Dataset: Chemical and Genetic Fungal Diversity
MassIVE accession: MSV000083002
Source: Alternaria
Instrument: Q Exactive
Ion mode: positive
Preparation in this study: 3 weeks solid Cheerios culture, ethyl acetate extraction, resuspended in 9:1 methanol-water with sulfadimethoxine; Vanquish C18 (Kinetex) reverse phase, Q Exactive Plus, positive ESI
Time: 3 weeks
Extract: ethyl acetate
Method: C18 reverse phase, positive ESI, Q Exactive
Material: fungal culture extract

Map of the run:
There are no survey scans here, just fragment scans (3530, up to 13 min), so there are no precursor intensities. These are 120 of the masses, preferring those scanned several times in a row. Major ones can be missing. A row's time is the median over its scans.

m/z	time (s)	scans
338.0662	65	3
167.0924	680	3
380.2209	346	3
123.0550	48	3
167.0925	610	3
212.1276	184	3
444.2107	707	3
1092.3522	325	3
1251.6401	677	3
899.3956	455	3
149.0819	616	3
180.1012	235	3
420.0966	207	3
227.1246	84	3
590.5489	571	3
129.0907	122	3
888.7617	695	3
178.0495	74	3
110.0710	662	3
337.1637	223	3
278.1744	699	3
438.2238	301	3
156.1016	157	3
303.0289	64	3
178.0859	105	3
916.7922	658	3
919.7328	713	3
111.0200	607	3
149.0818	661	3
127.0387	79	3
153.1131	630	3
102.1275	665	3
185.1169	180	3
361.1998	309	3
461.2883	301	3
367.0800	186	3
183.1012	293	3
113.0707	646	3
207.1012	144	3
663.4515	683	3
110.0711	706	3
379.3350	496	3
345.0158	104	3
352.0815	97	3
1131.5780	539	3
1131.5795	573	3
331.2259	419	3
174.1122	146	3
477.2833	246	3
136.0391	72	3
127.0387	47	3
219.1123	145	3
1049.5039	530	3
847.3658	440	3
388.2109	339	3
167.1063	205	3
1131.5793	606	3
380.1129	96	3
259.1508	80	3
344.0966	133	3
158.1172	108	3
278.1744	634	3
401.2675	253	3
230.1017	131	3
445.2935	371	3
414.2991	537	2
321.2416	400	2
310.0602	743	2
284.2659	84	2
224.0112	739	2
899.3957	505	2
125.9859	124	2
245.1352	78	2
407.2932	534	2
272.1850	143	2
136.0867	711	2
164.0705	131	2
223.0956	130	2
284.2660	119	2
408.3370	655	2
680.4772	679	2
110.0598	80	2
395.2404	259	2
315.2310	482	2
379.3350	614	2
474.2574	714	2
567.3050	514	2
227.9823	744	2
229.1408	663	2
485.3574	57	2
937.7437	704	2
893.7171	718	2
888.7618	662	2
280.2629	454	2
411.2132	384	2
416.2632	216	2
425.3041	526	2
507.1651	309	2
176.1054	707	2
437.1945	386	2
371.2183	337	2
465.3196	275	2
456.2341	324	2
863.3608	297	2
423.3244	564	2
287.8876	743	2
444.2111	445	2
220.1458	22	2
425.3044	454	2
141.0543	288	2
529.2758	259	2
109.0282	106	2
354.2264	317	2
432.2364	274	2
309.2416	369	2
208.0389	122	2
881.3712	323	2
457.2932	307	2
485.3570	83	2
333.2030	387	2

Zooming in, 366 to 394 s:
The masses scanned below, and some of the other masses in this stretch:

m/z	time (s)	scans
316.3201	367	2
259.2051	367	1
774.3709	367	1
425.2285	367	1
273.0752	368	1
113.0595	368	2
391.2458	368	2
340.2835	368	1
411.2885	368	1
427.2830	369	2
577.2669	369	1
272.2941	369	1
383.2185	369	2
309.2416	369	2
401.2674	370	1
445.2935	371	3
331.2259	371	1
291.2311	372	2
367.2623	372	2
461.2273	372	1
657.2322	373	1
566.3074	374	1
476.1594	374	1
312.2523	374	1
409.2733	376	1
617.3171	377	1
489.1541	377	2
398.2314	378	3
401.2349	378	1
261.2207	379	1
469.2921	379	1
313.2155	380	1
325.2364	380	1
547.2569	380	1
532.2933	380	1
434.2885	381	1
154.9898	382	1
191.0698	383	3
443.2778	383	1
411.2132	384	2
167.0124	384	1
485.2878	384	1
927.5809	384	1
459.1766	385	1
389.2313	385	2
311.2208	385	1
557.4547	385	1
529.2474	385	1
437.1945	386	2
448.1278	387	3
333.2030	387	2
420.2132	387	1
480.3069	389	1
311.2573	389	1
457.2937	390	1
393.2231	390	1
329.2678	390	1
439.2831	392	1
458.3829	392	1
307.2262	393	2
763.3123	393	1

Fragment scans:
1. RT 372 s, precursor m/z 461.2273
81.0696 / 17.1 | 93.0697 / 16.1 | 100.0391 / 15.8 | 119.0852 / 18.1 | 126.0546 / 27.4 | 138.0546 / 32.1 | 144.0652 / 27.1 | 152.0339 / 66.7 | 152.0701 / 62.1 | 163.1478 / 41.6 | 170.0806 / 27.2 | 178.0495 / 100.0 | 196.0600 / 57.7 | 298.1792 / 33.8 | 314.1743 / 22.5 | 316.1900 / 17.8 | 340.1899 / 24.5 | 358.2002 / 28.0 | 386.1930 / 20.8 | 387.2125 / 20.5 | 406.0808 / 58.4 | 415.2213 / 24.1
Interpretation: Ion formula probably C24H33N2O7+. Estimated probability 0.62.
Peak assignments: 81.0696 C6H9+; 93.0697 C7H9+; 100.0391 C4H6NO2+; 119.0852 C9H11+; 126.0546 C6H8NO2+; 138.0546 C7H8NO2+; 144.0652 C6H10NO3+; 152.0339 C7H6NO3+; 152.0701 C8H10NO2+; 163.1478 C12H19+; 170.0806 C8H12NO3+; 178.0495 C9H8NO3+; 196.0600 C9H10NO4+; 298.1792 C19H24NO2+ (loss of C5H9NO5); 314.1743 C19H24NO3+ (loss of C5H9NO4); 316.1900 C19H26NO3+ (loss of C5H7NO4); 340.1899 C21H26NO3+ (loss of C3H7NO4); 358.2002 C21H28NO4+ (loss of C3H5NO3); 415.2213 C23H31N2O5+ (loss of CH2O2)

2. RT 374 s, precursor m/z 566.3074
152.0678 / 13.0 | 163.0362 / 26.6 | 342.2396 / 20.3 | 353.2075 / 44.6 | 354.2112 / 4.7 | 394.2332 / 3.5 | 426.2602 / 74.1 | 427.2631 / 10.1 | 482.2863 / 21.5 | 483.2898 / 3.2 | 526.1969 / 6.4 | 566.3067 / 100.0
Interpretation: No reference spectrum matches. Ranked ion formulas (unconfirmed): C31H45NNaO7+, score 0.28.

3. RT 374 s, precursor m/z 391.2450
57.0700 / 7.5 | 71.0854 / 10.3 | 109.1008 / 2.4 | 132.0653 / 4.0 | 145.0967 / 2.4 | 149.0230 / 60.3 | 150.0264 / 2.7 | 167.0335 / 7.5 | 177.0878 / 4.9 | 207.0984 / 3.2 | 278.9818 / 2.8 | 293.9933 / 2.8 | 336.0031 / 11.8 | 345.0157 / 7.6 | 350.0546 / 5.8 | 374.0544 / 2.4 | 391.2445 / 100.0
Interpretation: Ion formula probably C21H36NaO5+. Estimated probability 0.57.
Peak assignments: 57.0700 C4H9+; 71.0854 C5H11+; 109.1008 C8H13+; 149.0230 C8H5O3+; 167.0335 C8H7O4+; 177.0878 C9H14NaO2+; 207.0984 C10H16NaO3+ (loss of C11H20O2); 391.2445 precursor

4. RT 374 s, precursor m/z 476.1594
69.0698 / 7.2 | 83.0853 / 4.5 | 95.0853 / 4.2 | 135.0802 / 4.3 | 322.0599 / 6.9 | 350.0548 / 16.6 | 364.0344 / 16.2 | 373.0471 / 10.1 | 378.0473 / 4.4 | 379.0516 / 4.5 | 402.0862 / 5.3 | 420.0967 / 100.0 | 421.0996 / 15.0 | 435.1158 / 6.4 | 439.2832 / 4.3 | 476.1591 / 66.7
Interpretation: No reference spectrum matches. Ranked ion formulas (unconfirmed): C29H22N3O4+, score 0.09. Precursor loses C4H8 to 420.0967. Low-mass fragments fit 69.0698 C5H9+.

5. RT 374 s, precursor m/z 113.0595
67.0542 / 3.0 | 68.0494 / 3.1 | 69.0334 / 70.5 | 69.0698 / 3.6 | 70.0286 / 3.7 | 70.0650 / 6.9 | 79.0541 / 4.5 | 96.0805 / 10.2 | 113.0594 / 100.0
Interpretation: [M+H-H2O]+ of C6H10O3; best candidate, uncertain: (Hydroxyethyl)methacrylate, C=C(C)C(=O)OCCO. Estimated probability 0.67.
Structure candidates for C6H10O3 [M+H-H2O]+, most likely first: (Hydroxyethyl)methacrylate, C=C(C)C(=O)OCCO, p=67%; not listed, p=33%
Peak assignments: 67.0542 C5H7+ (loss of CH2O2); 69.0334 C4H5O+ (loss of C2H4O); 69.0698 C5H9+ (loss of CO2); 113.0594 precursor

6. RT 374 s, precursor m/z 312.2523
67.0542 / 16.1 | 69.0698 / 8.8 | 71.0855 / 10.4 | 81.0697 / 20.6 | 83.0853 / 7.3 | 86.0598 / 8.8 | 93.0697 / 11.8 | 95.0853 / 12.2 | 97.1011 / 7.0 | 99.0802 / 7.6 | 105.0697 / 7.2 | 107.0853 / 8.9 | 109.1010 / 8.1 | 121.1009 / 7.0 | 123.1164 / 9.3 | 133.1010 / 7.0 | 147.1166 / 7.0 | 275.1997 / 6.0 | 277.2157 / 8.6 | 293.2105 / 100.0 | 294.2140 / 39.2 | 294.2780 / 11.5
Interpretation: Likely formula C18H30O3 ([M+NH4]+, ion C18H34NO3+). Some main peaks are unassigned, so the spectrum may be mixed.

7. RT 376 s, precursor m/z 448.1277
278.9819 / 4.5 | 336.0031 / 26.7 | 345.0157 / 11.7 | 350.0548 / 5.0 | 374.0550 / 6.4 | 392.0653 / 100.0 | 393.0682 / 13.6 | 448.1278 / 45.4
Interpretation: Likely metal adduct ion. Estimated probability 0.50.

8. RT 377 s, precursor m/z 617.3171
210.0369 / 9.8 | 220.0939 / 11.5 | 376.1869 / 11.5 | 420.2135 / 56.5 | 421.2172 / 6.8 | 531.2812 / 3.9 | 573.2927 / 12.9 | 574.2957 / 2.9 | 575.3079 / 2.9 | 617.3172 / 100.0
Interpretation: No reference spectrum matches. Ranked ion formulas (unconfirmed): C29H50N2O10P+, score 0.12.

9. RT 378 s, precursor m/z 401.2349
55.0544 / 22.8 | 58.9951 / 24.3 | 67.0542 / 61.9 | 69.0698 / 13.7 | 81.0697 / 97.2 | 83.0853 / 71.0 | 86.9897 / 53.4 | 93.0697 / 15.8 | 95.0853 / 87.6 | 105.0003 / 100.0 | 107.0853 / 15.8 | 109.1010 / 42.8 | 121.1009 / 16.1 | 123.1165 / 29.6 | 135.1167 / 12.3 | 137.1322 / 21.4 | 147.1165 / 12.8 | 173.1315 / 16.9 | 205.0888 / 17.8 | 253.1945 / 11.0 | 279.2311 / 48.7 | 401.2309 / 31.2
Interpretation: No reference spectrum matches. Ranked ion formulas (unconfirmed): C21H37O5S+, score 0.89. The first would be C21H36O5S as [M+H]+. If C21H37O5S+: fragments: 279.2311 C18H31O2+, 253.1945 C19H25+, 205.0888 C9H17O3S+, 173.1315 C13H17+, 147.1165 C11H15+, 137.1322 C10H17+, 135.1167 C10H15+, 123.1165 C9H15+, 121.1009 C9H13+, 109.1010 C8H13+, 107.0853 C8H11+, 105.0003 C3H5O2S+, 95.0853 C7H11+, 93.0697 C7H9+, 86.9897 C3H3OS+, 83.0853 C6H11+, 81.0697 C6H9+, 69.0698 C5H9+, 67.0542 C5H7+, 58.9951 C2H3S+, 55.0544 C4H7+.

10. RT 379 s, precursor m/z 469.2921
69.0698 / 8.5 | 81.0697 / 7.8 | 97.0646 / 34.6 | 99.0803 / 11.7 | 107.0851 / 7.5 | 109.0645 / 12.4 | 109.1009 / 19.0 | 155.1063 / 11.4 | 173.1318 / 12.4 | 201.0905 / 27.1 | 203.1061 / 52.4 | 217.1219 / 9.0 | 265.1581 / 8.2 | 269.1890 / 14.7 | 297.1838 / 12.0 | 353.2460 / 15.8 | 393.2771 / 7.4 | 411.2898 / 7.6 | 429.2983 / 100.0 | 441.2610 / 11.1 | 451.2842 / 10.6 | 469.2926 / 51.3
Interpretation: Ion formula probably C27H42NaO5+. Another ion of the same compound would help confirm this. Estimated probability 0.58.
Peak assignments: 69.0698 C5H9+; 81.0697 C6H9+; 97.0646 C6H9O+; 99.0803 C6H11O+; 107.0851 C8H11+; 109.0645 C7H9O+; 109.1009 C8H13+; 155.1063 C9H15O2+; 173.1318 C13H17+; 201.0905 C13H13O2+; 203.1061 C13H15O2+; 217.1219 C14H17O2+; 269.1890 C19H25O+; 297.1838 C20H25O2+; 353.2460 C24H33O2+; 393.2771 C27H37O2+; 411.2898 C27H39O3+; 429.2983 C27H41O4+ (loss of HNaO); 441.2610 C25H38NaO5+ (loss of C2H4); 469.2926 precursor

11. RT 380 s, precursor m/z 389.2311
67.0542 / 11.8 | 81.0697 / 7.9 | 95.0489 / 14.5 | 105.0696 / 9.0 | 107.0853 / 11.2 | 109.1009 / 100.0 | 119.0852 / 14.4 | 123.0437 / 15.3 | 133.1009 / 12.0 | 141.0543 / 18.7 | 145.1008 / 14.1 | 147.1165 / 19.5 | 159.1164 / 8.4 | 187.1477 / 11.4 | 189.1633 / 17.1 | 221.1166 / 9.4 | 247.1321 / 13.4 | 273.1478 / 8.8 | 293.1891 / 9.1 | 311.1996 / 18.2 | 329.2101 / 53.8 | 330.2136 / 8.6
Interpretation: Likely formula C23H32O5 ([M+H]+, ion C23H33O5+). Estimated probability 0.89. Class: Prenol lipids.
Structure candidates for C23H32O5 [M+H]+, most likely first: Tricycloalternarene b, CC(=O)OCC(C)=CCCC(C)C1=CCC2(C)OC3=C(CC12)C(=O)C(O)CC3, p=11%; CC(=O)OC(C)(C)C=CCC(C)C1=CCC2(C)OC3=C(CC12)C(=O)C(O)CC3 (in silico), p=4%; CC(=O)OCC(C)=CCCC(C)C1=CCC2(C)OC3=C(CC12)C(=O)CCC3O (in silico), p=4%; not listed, p=81%
Peak assignments: 67.0542 C5H7+; 81.0697 C6H9+; 95.0489 C6H7O+; 105.0696 C8H9+; 107.0853 C8H11+; 109.1009 C8H13+; 119.0852 C9H11+; 123.0437 C7H7O2+; 133.1009 C10H13+; 141.0543 C7H9O3+; 145.1008 C11H13+; 147.1165 C11H15+; 159.1164 C12H15+; 187.1477 C14H19+; 189.1633 C14H21+; 221.1166 C13H17O3+ (loss of C10H16O2); 247.1321 C15H19O3+ (loss of C8H14O2); 273.1478 C17H21O3+ (loss of C6H12O2); 293.1891 C21H25O+; 311.1996 C21H27O2+ (loss of C2H6O3); 329.2101 C21H29O3+ (loss of C2H4O2)

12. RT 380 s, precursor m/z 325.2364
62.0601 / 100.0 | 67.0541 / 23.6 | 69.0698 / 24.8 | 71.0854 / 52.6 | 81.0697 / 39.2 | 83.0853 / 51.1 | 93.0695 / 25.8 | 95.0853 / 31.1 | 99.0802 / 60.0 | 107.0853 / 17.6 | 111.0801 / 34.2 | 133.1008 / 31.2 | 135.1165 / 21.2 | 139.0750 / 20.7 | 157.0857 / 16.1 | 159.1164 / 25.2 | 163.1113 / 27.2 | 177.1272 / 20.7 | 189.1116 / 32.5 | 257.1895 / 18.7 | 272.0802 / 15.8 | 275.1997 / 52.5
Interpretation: Likely formula C19H32O4 ([M+H]+, ion C19H33O4+). Estimated probability 0.96. Class: Fatty Acyls.
Peak assignments: 67.0541 C5H7+; 69.0698 C5H9+; 71.0854 C5H11+; 81.0697 C6H9+; 83.0853 C6H11+; 93.0695 C7H9+; 95.0853 C7H11+; 99.0802 C6H11O+; 107.0853 C8H11+; 111.0801 C7H11O+; 133.1008 C10H13+ (loss of C9H20O4); 135.1165 C10H15+ (loss of C9H18O4); 139.0750 C8H11O2+ (loss of C11H22O2); 157.0857 C8H13O3+ (loss of C11H20O); 159.1164 C12H15+; 163.1113 C11H15O+ (loss of C8H18O3); 177.1272 C12H17O+ (loss of C7H16O3); 189.1116 C9H17O4+ (loss of C10H16); 257.1895 C18H25O+; 275.1997 C18H27O2+

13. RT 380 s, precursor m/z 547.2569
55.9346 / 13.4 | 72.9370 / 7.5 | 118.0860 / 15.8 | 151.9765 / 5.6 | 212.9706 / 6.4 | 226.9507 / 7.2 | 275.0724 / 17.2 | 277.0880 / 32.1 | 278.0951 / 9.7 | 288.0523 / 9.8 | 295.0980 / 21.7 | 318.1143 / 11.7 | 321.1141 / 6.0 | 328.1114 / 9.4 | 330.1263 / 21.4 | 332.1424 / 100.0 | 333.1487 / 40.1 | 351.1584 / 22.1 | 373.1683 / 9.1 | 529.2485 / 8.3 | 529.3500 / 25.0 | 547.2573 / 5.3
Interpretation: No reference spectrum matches. Ranked ion formulas (unconfirmed): C35H35N2O4+, score 0.56; C27H39N4O6S+, score 0.09. The first would be C35H34N2O4 as [M+H]+. If C35H35N2O4+: assigned ions: 529.2485 C35H33N2O3+, 373.1683 C27H21N2+, 351.1584 C22H23O4+, 332.1424 C25H18N+, 330.1263 C25H16N+, 328.1114 C25H14N+, 278.0951 C21H12N+, 118.0860 C5H12NO2+.

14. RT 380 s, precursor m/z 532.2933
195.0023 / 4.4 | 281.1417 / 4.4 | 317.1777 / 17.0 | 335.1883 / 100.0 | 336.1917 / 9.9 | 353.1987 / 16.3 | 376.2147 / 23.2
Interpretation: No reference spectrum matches. Ranked ion formulas (unconfirmed): C26H46NO8S+, score 0.18.

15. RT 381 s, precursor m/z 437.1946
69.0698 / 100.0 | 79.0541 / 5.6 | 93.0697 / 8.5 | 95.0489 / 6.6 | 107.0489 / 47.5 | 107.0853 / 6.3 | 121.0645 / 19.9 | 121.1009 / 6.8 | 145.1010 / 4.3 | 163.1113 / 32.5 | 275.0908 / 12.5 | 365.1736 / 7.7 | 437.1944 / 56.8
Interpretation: Ion formula probably C26H29O6+. Estimated probability 0.56.
Peak assignments: 69.0698 C5H9+; 79.0541 C6H7+; 93.0697 C7H9+; 95.0489 C6H7O+; 107.0489 C7H7O+; 107.0853 C8H11+; 121.0645 C8H9O+; 121.1009 C9H13+; 145.1010 C11H13+; 163.1113 C11H15O+; 275.0908 C15H15O5+ (loss of C11H14O); 365.1736 C23H25O4+ (loss of C3H4O2); 437.1944 precursor

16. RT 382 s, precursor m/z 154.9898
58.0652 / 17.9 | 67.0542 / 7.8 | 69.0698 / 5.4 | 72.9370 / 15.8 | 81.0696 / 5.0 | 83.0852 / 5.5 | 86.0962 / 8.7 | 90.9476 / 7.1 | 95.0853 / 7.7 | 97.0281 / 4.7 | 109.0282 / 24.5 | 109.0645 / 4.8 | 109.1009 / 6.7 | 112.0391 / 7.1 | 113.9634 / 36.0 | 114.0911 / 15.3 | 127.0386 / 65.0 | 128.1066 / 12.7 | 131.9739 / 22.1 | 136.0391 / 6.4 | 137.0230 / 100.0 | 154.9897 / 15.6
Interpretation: Reads as iron adduct ion (FeC4H7N2O+). This scan alone may not settle the call. Estimated probability 0.91.

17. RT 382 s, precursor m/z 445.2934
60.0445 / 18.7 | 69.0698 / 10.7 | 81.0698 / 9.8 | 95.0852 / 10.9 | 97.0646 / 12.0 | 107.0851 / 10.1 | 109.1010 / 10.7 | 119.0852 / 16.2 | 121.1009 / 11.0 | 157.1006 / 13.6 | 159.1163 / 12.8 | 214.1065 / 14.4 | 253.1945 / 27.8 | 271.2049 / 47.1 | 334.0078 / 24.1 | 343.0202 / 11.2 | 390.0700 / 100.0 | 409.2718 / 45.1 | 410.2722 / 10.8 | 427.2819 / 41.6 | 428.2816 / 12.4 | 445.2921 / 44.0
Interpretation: Likely formula C27H40O5 ([M+H]+, ion C27H41O5+). Estimated probability 0.76.
Peak assignments: 69.0698 C5H9+; 81.0698 C6H9+; 95.0852 C7H11+; 97.0646 C6H9O+; 107.0851 C8H11+; 109.1010 C8H13+; 119.0852 C9H11+; 121.1009 C9H13+; 157.1006 C12H13+; 159.1163 C12H15+; 253.1945 C19H25+ (loss of C8H16O5); 271.2049 C19H27O+ (loss of C8H14O4); 409.2718 C27H37O3+ (loss of 2 H2O); 427.2819 C27H39O4+ (loss of H2O); 445.2921 precursor

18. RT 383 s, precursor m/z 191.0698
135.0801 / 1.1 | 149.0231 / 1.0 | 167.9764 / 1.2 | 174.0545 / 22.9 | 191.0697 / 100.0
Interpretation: Ion formula probably C11H11O3+. This scan alone may not settle the call.

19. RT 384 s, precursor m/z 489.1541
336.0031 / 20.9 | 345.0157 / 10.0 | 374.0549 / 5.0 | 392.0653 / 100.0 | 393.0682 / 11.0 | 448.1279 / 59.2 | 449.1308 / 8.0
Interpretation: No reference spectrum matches. Formula: undetermined.

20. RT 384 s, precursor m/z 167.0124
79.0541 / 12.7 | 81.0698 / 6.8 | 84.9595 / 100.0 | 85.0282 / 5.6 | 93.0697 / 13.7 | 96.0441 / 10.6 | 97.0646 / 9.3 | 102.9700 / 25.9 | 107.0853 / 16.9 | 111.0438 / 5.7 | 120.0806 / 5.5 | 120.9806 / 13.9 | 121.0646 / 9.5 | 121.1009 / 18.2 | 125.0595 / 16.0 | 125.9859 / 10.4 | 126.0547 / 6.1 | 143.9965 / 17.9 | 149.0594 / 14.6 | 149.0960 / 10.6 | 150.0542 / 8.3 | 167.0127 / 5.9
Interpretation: Likely inorganic or metal-containing ion. This scan alone may not settle the call. Estimated probability 0.78.

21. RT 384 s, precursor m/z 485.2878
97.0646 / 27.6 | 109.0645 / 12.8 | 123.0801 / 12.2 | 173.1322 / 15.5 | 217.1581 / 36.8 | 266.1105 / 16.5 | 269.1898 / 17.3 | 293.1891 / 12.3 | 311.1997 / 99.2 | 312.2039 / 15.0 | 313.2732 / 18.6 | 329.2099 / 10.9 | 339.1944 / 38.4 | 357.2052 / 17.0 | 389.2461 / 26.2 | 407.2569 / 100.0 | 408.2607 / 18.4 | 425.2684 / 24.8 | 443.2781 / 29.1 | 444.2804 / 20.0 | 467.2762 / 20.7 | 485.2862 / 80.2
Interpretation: Ion formula probably C29H41O6+. Estimated probability 0.77.
Peak assignments: 97.0646 C6H9O+; 109.0645 C7H9O+; 123.0801 C8H11O+; 173.1322 C13H17+; 217.1581 C15H21O+; 269.1898 C19H25O+; 293.1891 C21H25O+ (loss of C8H16O5); 311.1997 C21H27O2+ (loss of C8H14O4); 329.2099 C21H29O3+ (loss of C8H12O3); 339.1944 C22H27O3+ (loss of C7H14O3); 357.2052 C22H29O4+ (loss of C7H12O2); 389.2461 C27H33O2+; 407.2569 C27H35O3+ (loss of C2H6O3); 425.2684 C27H37O4+ (loss of C2H4O2); 443.2781 C27H39O5+ (loss of C2H2O); 485.2862 precursor

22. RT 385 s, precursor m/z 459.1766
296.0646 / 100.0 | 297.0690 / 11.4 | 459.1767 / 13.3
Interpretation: Likely formula C26H28O6 ([M+Na]+, ion C26H28NaO6+). Estimated probability 0.86.
Peak assignments: 296.0646 C15H13NaO5+•; 459.1767 precursor

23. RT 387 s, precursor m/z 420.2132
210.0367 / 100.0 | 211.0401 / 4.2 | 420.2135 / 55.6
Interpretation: Ion formula probably C24H31NNaO4+. Possibly formed in the source. Some main peaks are unassigned, so the spectrum may be mixed.

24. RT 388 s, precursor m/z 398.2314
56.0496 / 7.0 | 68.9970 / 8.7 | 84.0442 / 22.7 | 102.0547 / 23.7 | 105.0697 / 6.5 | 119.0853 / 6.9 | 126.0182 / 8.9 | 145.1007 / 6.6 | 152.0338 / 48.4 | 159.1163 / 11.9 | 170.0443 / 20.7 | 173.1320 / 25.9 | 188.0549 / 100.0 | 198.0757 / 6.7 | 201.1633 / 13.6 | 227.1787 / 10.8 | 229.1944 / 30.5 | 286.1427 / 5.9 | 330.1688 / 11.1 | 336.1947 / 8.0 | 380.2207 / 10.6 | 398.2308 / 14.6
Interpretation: Likely formula C24H31NO4 ([M+H]+, ion C24H32NO4+). Estimated probability 0.94. Class: Pyrrolines.
Structure candidates for C24H31NO4 [M+H]+, most likely first: Altercrasin E, CC=CC1C=C2C=CC3CC(C)CCC3C2(C)C(=O)C12C(=O)NC(C(C)O)C2=O, p=15%; CC=CC=CC1C=CC2CC(C)C=CC2C1(C)C(O)=C1C(=O)NC(C(C)O)C1=O (in silico), p=10%; not listed, p=75%
Peak assignments: 56.0496 C3H6N+; 68.9970 C3HO2+; 84.0442 C4H6NO+; 102.0547 C4H8NO2+; 105.0697 C8H9+; 119.0853 C9H11+; 126.0182 C5H4NO3+; 145.1007 C11H13+; 152.0338 C7H6NO3+; 159.1163 C12H15+; 170.0443 C7H8NO4+; 173.1320 C13H17+; 198.0757 C9H12NO4+; 201.1633 C15H21+ (loss of C9H11NO4); 227.1787 C17H23+ (loss of C7H9NO4); 229.1944 C17H25+ (loss of C7H7NO4); 286.1427 C17H20NO3+ (loss of C7H12O); 330.1688 C19H24NO4+ (loss of C5H8); 336.1947 C22H26NO2+ (loss of C2H6O2); 380.2207 C24H30NO3+ (loss of H2O); 398.2308 precursor

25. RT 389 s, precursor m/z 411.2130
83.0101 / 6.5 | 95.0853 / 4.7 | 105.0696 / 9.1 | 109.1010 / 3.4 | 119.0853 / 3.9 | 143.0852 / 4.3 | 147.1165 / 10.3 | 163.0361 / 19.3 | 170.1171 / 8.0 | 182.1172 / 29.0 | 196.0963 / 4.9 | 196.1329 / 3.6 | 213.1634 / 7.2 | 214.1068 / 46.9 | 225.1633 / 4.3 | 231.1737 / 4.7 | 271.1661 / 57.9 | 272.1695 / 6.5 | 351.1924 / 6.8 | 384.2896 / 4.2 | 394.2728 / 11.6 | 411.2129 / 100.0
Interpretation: Elutes with scan 11, and the two masses fit one molecule, C23H32O5, as [M+H]+ there and [M+Na]+ here. So this ion is probably C23H32NaO5+.
Peak assignments: 83.0101 C2H4NaO2+; 95.0853 C7H11+; 105.0696 C8H9+; 109.1010 C8H13+; 119.0853 C9H11+; 143.0852 C11H11+; 147.1165 C11H15+; 163.0361 C7H8NaO3+; 213.1634 C16H21+ (loss of C7H11NaO5); 225.1633 C17H21+ (loss of C6H11NaO5); 231.1737 C16H23O+ (loss of C7H9NaO4); 271.1661 C16H24NaO2+ (loss of C7H8O3); 351.1924 C21H28NaO3+ (loss of C2H4O2); 411.2129 precursor

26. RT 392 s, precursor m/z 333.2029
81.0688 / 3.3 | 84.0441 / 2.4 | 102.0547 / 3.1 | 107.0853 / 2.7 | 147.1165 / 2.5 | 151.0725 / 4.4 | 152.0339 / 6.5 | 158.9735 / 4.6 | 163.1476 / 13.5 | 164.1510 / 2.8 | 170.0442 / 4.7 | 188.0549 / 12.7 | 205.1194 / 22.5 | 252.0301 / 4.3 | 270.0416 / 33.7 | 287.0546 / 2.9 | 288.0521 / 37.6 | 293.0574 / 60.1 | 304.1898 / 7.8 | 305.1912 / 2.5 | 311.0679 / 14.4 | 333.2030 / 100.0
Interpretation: Ion formula probably C18H30NaO4+. This scan alone may not settle the call.

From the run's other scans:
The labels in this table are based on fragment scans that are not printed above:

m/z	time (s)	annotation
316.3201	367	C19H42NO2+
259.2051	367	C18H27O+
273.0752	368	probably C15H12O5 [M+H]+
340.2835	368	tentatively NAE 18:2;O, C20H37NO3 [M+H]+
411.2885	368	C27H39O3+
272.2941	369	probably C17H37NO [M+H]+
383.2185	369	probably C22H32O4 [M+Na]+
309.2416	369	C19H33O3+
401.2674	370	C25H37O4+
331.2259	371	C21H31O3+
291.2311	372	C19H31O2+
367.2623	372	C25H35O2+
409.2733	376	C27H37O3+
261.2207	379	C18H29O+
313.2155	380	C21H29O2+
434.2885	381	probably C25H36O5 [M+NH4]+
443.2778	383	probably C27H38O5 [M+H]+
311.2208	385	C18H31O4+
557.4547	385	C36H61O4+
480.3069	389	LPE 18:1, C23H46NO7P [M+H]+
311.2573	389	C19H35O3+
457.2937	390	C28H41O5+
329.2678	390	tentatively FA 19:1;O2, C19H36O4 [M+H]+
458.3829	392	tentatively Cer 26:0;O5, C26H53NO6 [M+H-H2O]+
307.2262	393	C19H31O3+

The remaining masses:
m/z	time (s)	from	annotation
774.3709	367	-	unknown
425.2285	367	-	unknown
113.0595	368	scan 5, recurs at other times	tentatively (Hydroxyethyl)methacrylate, C6H10O3 [M+H-H2O]+, usually a lab contaminant (perhaps background, or a peak's tail)
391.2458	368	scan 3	tentatively C21H36NaO5+
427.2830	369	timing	probably [M+H-H2O]+ of the molecule that gives 445.2935 (C27H40O5)
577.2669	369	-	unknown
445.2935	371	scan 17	probably C27H40O5 [M+H]+
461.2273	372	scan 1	tentatively C24H33N2O7+
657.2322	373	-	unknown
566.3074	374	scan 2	unknown
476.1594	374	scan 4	unknown
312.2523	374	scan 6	probably C18H30O3 [M+NH4]+ (the spectrum may be mixed)
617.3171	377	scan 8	unknown
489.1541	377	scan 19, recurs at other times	unknown (perhaps background, or a peak's tail)
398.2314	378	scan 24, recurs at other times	probably C24H31NO4 [M+H]+ (perhaps background, or a peak's tail)
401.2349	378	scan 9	unknown
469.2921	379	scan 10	tentatively C27H42NaO5+
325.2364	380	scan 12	probably C19H32O4 [M+H]+
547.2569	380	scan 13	unknown
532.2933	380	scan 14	unknown
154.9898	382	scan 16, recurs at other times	probably an iron adduct ion (perhaps background, or a peak's tail)
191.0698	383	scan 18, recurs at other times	tentatively C11H11O3+ (perhaps background, or a peak's tail)
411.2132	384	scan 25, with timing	probably [M+Na]+ of the molecule that gives 389.2313 (C23H32O5)
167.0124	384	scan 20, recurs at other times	probably an inorganic or metal-containing ion (perhaps background, or a peak's tail)
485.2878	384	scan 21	tentatively C29H41O6+
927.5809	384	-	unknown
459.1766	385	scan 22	probably C26H28O6 [M+Na]+
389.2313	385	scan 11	probably C23H32O5 [M+H]+
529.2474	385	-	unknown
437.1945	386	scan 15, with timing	probably [M+H]+ of the molecule that gives 459.1766 (C26H28O6)
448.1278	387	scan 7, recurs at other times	probably a metal adduct ion (perhaps background, or a peak's tail)
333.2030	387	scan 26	tentatively C18H30NaO4+
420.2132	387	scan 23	tentatively C24H31NNaO4+ (the spectrum may be mixed)
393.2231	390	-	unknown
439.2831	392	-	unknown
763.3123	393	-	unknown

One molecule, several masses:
- At 371 s, 2 masses probably come from one molecule, C27H40O5: 445.2935 [M+H]+ and 427.2830 [M+H-H2O]+.
- At 385 s, 2 masses probably come from one molecule, C26H28O6: 459.1766 [M+Na]+ and 437.1945 [M+H]+.
- At 385 s, 2 masses probably come from one molecule, C23H32O5: 389.2313 [M+H]+ and 411.2132 [M+Na]+.